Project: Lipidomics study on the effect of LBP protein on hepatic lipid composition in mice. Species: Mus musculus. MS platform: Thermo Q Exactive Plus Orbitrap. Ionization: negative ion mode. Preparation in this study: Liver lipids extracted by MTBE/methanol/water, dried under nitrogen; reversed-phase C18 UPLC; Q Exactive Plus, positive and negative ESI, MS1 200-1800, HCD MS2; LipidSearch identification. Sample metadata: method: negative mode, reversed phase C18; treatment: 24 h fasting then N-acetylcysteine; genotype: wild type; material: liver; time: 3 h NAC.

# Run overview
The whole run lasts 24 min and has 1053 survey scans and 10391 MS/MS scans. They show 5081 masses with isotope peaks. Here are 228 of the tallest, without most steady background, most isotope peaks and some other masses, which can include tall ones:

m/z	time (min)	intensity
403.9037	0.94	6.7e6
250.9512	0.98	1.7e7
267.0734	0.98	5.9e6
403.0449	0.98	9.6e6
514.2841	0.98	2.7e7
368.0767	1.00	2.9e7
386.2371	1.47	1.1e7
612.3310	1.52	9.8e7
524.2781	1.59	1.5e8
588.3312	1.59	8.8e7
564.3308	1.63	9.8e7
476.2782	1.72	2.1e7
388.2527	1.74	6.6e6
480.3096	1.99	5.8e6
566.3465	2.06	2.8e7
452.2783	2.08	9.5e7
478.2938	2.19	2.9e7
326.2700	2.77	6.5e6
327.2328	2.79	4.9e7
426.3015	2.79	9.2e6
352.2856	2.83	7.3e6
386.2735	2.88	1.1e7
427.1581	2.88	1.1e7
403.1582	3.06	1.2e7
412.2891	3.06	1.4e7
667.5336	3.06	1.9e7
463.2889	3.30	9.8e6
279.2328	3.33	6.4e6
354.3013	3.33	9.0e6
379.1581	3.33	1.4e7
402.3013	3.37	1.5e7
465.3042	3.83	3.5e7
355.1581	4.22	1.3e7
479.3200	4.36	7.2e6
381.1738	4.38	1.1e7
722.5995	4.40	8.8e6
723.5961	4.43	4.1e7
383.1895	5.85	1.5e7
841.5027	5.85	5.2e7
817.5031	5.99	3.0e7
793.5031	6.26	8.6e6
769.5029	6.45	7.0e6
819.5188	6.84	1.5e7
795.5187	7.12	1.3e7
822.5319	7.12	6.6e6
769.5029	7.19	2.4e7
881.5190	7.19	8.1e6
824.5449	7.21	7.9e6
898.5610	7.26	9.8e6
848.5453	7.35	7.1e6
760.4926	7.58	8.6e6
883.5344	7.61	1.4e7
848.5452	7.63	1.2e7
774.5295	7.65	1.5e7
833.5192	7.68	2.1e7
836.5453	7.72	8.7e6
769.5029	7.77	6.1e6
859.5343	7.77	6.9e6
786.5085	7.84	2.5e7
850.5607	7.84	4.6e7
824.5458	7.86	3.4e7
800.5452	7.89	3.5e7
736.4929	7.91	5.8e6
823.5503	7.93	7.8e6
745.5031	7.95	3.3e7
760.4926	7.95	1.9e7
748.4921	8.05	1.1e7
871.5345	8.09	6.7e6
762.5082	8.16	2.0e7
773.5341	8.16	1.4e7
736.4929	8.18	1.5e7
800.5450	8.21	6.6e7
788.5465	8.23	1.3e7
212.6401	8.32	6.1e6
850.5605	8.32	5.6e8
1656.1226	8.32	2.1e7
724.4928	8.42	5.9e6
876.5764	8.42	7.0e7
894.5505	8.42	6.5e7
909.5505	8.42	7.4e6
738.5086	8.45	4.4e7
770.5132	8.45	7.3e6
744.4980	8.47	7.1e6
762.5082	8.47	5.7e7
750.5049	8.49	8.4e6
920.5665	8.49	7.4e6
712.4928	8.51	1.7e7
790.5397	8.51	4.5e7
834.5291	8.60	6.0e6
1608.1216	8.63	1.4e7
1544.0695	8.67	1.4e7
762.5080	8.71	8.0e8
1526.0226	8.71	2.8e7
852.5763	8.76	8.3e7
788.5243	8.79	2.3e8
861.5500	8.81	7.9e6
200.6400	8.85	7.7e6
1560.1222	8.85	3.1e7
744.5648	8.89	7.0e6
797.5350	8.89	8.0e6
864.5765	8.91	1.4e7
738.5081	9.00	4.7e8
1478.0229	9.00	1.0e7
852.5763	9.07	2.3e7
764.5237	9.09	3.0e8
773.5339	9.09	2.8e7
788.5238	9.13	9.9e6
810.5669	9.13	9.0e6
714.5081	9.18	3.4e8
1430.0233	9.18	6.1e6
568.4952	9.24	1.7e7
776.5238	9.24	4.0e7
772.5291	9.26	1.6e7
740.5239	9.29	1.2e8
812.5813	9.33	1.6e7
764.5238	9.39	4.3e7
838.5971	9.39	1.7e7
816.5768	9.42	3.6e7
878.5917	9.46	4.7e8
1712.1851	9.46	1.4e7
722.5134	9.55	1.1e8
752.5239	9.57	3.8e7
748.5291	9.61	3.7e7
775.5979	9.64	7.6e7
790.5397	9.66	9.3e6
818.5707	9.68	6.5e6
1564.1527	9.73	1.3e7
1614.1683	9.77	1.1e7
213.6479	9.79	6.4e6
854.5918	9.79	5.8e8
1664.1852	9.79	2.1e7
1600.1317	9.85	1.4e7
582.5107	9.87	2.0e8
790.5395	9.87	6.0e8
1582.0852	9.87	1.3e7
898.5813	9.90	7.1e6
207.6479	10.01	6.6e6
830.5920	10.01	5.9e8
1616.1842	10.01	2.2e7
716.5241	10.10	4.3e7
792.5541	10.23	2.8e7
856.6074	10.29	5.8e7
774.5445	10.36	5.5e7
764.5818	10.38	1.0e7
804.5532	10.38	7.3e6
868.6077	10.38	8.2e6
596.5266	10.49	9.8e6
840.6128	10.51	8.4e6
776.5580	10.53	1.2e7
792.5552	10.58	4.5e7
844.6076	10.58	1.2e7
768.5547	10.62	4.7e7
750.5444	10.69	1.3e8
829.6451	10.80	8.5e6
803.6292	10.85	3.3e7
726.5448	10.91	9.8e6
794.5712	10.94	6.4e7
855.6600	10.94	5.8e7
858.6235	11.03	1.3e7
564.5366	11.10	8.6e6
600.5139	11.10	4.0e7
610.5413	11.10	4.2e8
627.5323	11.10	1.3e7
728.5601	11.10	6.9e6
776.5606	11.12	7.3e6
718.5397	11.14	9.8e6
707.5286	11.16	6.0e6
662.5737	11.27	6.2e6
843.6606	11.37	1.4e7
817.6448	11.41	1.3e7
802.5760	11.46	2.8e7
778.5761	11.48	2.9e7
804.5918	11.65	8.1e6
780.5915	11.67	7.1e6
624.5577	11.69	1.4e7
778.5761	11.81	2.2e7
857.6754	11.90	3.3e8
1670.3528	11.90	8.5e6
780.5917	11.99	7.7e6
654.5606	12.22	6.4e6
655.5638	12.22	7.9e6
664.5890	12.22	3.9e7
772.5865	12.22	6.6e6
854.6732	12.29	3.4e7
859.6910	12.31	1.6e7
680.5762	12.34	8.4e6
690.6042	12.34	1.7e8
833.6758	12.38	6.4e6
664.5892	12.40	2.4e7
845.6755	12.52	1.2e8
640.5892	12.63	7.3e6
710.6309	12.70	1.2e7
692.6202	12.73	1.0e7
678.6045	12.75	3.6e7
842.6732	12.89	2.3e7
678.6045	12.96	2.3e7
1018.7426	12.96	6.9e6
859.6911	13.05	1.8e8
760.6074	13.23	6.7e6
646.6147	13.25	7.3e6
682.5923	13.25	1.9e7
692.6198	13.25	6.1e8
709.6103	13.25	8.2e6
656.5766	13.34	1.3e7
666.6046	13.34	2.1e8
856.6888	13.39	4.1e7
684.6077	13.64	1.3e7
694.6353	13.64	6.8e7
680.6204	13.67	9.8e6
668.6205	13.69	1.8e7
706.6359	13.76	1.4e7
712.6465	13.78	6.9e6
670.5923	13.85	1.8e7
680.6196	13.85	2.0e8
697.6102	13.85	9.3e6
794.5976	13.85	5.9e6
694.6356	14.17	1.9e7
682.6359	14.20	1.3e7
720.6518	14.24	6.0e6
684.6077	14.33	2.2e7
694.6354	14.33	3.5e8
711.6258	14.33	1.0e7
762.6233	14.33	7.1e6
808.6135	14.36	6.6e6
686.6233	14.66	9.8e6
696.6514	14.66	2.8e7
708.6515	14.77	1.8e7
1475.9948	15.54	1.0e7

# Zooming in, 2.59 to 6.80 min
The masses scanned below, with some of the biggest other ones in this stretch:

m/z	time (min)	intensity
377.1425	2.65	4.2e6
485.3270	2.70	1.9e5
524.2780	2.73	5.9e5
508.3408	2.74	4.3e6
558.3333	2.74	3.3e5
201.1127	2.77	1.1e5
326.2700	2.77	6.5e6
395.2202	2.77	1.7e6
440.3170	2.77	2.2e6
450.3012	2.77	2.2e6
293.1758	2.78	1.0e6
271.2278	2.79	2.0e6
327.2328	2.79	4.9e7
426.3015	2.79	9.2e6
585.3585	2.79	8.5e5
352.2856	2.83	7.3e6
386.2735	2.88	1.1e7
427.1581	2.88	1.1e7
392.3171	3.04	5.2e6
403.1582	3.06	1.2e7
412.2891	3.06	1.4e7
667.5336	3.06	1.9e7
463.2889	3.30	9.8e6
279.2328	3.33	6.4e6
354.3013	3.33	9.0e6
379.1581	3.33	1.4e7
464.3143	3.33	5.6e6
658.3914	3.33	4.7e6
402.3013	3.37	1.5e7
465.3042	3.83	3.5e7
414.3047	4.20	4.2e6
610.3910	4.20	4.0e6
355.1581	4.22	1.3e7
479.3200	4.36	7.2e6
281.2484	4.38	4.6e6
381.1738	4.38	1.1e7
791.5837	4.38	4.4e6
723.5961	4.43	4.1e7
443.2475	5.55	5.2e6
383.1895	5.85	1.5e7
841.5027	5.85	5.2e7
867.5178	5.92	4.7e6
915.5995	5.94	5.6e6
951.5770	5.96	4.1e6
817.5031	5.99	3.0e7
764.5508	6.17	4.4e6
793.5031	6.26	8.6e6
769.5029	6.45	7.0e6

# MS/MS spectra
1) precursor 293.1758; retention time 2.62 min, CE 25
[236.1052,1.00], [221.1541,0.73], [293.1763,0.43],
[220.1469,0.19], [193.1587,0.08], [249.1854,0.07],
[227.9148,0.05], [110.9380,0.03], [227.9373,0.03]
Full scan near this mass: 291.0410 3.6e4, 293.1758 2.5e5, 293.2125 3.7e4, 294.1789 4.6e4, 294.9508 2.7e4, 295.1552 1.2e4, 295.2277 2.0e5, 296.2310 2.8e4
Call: The ion is C17H25O4-.
Annotated peaks: 293.1763 C17H25O4- (precursor); 249.1854 C16H25O2- (CO2 lost); 236.1052 C13H16O4-•; 221.1541 C14H21O2- (C3H4O2 lost); 220.1469 C14H20O2-•; 193.1587 C13H21O- (C4H4O3 lost)

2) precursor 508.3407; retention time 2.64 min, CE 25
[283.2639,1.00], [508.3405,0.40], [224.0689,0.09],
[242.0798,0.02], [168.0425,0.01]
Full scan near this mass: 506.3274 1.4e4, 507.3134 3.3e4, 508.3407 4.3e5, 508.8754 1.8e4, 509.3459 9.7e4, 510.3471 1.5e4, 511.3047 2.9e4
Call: C25H51NO7P-; most likely C25H52NO7P as [M-H]-. No structure assigned. Class: Glycerophospholipids.
Annotated peaks: 508.3405 C25H51NO7P- (precursor); 283.2639 C18H35O2-; 224.0689 C7H15NO5P-
Possible structures for C25H52NO7P [M-H]- (probability): CCCCCCCCCCCCCCCCCC(=O)OCC(O)COP(=O)(O)OCCN(C)C, p=47%; not listed, p=53%

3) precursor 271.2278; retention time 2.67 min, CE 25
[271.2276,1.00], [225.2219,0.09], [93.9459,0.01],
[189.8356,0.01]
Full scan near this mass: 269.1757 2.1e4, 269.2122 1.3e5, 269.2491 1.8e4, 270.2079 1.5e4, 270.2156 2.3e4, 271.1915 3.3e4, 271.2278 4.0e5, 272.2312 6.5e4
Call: The ion is C16H31O3-. Class: Fatty Acyls.
Annotated peaks: 271.2276 C16H31O3- (precursor); 225.2219 C15H29O- (CH2O2 lost)

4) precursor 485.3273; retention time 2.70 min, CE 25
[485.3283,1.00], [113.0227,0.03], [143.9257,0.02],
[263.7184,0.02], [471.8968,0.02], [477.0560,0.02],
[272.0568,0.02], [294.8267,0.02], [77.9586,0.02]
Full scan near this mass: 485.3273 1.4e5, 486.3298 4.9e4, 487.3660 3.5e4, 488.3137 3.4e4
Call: Tentative composition C30H45O5-. This scan alone may not settle the call.

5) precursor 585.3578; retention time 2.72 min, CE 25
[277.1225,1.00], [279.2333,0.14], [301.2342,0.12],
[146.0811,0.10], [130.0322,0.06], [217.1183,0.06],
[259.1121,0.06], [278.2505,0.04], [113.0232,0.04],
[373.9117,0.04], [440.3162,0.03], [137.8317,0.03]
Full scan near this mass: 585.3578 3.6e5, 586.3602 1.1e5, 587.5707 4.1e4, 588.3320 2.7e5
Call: Tentative composition C30H53N2O7S-.
Annotated peaks: 279.2333 C18H31O2-; 217.1183 C9H17N2O4-; 130.0322 C5H8NOS-

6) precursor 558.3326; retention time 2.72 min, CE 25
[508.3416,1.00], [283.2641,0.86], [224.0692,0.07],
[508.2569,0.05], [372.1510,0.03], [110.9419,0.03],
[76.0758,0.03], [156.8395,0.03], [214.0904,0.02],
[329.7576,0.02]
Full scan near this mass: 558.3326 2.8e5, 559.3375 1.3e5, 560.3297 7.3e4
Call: The ion is C26H54ClNO7P-.

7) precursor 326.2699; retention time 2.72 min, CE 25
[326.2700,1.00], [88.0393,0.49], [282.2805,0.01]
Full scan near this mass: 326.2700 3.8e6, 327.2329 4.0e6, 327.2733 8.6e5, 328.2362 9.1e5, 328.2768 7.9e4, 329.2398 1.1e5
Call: Tentative composition C19H36NO3-.

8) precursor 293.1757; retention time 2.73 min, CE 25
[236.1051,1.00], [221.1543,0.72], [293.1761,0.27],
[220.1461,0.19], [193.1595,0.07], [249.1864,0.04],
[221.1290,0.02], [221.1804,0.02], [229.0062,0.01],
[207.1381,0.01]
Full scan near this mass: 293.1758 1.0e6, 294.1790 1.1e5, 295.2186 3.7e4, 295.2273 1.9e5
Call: The ion is C17H25O4-.
Annotated peaks: 293.1761 C17H25O4- (precursor); 249.1864 C16H25O2- (CO2 lost); 236.1051 C13H16O4-•; 221.1543 C14H21O2- (C3H4O2 lost); 220.1461 C14H20O2-•; 193.1595 C13H21O- (C4H4O3 lost)

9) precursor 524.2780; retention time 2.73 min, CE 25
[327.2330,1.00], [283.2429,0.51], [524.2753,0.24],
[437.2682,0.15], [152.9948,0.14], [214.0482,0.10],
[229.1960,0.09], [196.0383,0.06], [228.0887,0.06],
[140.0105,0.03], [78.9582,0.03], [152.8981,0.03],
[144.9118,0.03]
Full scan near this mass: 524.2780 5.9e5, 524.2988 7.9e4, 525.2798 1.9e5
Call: Lipid: LPE 22:6 (C27H44NO7P, [M-H]-). The chain is known only by its carbons and double bonds.
Annotated peaks: 524.2753 C27H43NO7P- (precursor); 327.2330 C22H31O2- (C5H12NO5P lost); 283.2429 C21H31-; 229.1960 C17H25-; 214.0482 C5H13NO6P-; 196.0383 C5H11NO5P-; 152.9948 C3H6O5P-

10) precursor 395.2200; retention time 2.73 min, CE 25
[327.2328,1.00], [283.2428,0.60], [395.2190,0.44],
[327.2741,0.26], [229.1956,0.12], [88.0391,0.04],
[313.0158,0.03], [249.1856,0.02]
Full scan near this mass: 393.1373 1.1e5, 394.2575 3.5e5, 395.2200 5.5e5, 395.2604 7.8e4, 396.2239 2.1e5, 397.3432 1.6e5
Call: Tentatively the lipid FA 22:6 (C22H32O2, [M-H+HCOONa]-). Another ion of the same compound would help confirm this.
Annotated peaks: 395.2190 C23H32NaO4- (precursor); 327.2328 C22H31O2- (CHNaO2 lost); 283.2428 C21H31- (C2HNaO4 lost); 229.1956 C17H25- (C6H7NaO4 lost)

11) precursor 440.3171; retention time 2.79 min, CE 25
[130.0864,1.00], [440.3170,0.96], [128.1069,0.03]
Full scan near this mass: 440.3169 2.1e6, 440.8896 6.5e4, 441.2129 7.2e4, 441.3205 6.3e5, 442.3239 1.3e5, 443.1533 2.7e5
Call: Tentatively the lipid FA 22:6 amide of leucine (C28H43NO3, [M-H]-). This scan alone may not settle the call.
Annotated peaks: 440.3170 C28H42NO3- (precursor); 130.0864 C6H12NO2-

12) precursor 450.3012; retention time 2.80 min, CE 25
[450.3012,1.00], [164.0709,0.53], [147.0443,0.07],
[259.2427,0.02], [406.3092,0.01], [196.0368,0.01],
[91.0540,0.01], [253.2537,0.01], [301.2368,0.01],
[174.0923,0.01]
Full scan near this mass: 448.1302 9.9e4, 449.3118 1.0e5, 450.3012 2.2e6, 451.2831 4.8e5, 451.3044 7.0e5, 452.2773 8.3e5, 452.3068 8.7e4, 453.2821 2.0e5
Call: Tentatively the lipid FA 20:4 amide of phenylalanine (C29H41NO3, [M-H]-).
Annotated peaks: 450.3012 C29H40NO3- (precursor); 164.0709 C9H10NO2-; 147.0443 C9H7O2-

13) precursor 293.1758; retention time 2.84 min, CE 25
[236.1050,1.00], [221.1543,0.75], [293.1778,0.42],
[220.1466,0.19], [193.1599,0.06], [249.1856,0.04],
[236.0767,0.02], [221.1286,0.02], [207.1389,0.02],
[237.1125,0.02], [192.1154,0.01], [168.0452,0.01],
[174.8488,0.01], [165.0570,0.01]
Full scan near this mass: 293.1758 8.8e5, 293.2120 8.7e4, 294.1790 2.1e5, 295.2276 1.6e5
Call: The ion is C17H25O4-.
Annotated peaks: 293.1778 C17H25O4- (precursor); 236.1050 C13H16O4-•; 221.1543 C14H21O2- (C3H4O2 lost); 220.1466 C14H20O2-•; 193.1599 C13H21O- (C4H4O3 lost)

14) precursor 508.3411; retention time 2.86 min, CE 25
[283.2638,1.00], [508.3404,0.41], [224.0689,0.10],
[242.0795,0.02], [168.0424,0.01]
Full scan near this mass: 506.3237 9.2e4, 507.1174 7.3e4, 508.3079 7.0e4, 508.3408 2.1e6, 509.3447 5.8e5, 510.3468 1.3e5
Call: C25H51NO7P-; most likely C25H52NO7P as [M-H]-. No structure assigned. Class: Glycerophospholipids.
Annotated peaks: 508.3404 C25H51NO7P- (precursor); 283.2638 C18H35O2-; 224.0689 C7H15NO5P-
Possible structures for C25H52NO7P [M-H]- (probability): CCCCCCCCCCCCCCCCCC(=O)OCC(O)COP(=O)(O)OCCN(C)C, p=47%; not listed, p=53%

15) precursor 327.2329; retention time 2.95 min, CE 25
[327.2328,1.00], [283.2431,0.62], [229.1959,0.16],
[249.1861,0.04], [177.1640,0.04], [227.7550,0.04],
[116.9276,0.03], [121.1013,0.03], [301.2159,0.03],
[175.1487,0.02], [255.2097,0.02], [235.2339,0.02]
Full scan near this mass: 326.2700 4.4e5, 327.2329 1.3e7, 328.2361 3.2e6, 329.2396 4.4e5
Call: This mass peaks at the same time as that of scan 10, and together they fit one molecule, C22H32O2, as [M-H+HCOONa]- there and [M-H]- here. [M-H]- of FA 22:6, C22H32O2.
Annotated peaks: 327.2328 C22H31O2- (precursor); 283.2431 C21H31- (CO2 lost); 249.1861 C16H25O2- (C6H6 lost); 229.1959 C17H25- (C5H6O2 lost); 177.1640 C13H21- (C9H10O2 lost); 121.1013 C9H13-

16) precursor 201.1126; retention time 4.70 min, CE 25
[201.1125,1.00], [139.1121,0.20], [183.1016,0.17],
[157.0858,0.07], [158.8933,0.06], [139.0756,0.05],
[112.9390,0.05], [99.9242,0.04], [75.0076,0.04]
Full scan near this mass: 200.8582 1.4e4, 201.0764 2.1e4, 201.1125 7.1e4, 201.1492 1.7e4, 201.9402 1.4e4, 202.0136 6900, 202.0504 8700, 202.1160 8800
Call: [M-H]- of C10H18O4; a weak lead is Sebacic acid, O=C(O)CCCCCCCCC(=O)O or something close to it. Class: Fatty Acyls.
Annotated peaks: 201.1125 C10H17O4- (precursor); 183.1016 C10H15O3- (H2O lost); 139.1121 C9H15O- (CH2O3 lost); 139.0756 C8H11O2- (C2H6O2 lost)
Possible structures for C10H18O4 [M-H]- (probability): Sebacic acid, O=C(O)CCCCCCCCC(=O)O, p=23%; not listed, p=77%

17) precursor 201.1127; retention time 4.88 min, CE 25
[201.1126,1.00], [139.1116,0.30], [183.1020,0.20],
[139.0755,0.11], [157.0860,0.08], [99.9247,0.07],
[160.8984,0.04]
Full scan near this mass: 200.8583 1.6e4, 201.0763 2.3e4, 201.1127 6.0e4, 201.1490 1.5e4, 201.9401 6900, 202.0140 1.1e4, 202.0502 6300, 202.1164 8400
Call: Tentative composition C10H17O4-. This scan alone may not settle the call.

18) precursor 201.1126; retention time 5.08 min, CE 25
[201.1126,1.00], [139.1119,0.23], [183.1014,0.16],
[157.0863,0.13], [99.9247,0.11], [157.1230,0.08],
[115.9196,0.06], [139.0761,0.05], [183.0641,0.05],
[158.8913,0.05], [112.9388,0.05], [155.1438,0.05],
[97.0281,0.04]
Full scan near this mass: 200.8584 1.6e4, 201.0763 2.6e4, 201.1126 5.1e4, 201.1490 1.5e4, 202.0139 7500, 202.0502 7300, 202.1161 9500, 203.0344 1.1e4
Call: [M-H]- of C10H18O4; a weak lead is Sebacic acid, O=C(O)CCCCCCCCC(=O)O or something close to it. The spectrum may be mixed.

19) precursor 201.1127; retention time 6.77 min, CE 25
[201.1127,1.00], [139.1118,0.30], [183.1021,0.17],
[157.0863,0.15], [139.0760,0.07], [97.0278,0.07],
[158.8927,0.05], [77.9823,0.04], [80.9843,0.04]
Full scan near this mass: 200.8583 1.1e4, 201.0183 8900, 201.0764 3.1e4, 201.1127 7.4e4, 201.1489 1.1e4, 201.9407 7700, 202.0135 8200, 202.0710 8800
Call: [M-H]- of C10H18O4; a weak lead is Sebacic acid, O=C(O)CCCCCCCCC(=O)O or something close to it. Class: Fatty Acyls.
Annotated peaks: 201.1127 C10H17O4- (precursor); 183.1021 C10H15O3- (H2O lost); 157.0863 C8H13O3- (C2H4O lost); 139.1118 C9H15O- (CH2O3 lost); 139.0760 C8H11O2- (C2H6O2 lost)
Possible structures for C10H18O4 [M-H]- (probability): Sebacic acid, O=C(O)CCCCCCCCC(=O)O, p=24%; not listed, p=76%

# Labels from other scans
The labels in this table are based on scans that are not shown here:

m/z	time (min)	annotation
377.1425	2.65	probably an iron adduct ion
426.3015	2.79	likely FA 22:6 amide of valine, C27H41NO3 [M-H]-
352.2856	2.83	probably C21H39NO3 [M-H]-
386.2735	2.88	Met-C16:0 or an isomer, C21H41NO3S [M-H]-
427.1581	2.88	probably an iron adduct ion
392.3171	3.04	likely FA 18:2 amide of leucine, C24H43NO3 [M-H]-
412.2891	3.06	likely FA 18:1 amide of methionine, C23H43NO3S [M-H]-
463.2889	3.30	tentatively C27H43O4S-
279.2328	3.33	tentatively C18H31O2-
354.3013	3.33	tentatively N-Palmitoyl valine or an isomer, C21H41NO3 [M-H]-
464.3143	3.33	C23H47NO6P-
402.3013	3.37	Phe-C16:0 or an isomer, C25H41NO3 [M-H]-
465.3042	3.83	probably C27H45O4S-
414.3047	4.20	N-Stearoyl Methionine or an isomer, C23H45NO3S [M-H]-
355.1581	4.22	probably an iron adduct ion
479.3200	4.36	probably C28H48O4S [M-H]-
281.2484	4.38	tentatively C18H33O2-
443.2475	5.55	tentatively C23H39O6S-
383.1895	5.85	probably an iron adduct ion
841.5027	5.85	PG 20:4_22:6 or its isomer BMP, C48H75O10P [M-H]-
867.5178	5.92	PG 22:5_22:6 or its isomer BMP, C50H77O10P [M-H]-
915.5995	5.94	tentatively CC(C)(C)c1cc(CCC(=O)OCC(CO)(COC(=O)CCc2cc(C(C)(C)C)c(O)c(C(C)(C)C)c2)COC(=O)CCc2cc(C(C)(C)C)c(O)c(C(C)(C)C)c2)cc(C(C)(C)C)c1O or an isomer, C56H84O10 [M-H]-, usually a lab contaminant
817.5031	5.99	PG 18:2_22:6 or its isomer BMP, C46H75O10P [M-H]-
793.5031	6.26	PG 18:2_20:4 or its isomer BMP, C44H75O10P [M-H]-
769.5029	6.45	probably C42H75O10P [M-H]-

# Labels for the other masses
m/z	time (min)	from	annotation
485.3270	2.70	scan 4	tentatively C30H45O5-
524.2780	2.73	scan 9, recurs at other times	LPE 22:6, C27H44NO7P [M-H]- (perhaps background, or a peak's tail)
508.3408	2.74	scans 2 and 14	probably C25H52NO7P [M-H]-
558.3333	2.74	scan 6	probably C26H54ClNO7P-
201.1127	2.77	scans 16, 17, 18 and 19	tentatively Sebacic acid or an isomer, C10H18O4 [M-H]-
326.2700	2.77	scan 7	tentatively C19H36NO3-
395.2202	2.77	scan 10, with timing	probably [M-H+HCOONa]- of the molecule that gives 327.2328 (FA 22:6)
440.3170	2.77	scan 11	tentatively FA 22:6 amide of leucine, C28H43NO3 [M-H]-
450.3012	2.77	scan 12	tentatively FA 20:4 amide of phenylalanine, C29H41NO3 [M-H]-
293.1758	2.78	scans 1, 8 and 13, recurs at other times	C17H25O4- (perhaps background, or a peak's tail)
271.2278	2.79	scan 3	C16H31O3-
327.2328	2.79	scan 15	FA 22:6, C22H32O2 [M-H]-
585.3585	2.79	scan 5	tentatively C30H53N2O7S-
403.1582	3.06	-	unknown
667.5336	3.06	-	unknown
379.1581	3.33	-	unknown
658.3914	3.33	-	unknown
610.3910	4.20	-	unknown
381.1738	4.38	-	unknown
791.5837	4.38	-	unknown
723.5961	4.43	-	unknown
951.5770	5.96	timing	probably [M+Cl]- of the molecule that gives 915.5995 (C56H84O10), usually a lab contaminant
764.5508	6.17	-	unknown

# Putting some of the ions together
- At 2.79 min, 2 masses probably come from one molecule, FA 22:6 (C22H32O2): 327.2328 [M-H]- and 395.2202 [M-H+HCOONa]-.
- At 5.94 min, 2 masses probably come from one molecule, tentatively CC(C)(C)c1cc(CCC(=O)OCC(CO)(COC(=O)CCc2cc(C(C)(C)C)c(O)c(C(C)(C)C)c2)COC(=O)CCc2cc(C(C)(C)C)c(O)c(C(C)(C)C)c2)cc(C(C)(C)C)c1O or an isomer (C56H84O10), usually a lab contaminant: 915.5995 [M-H]- and 951.5770 [M+Cl]-.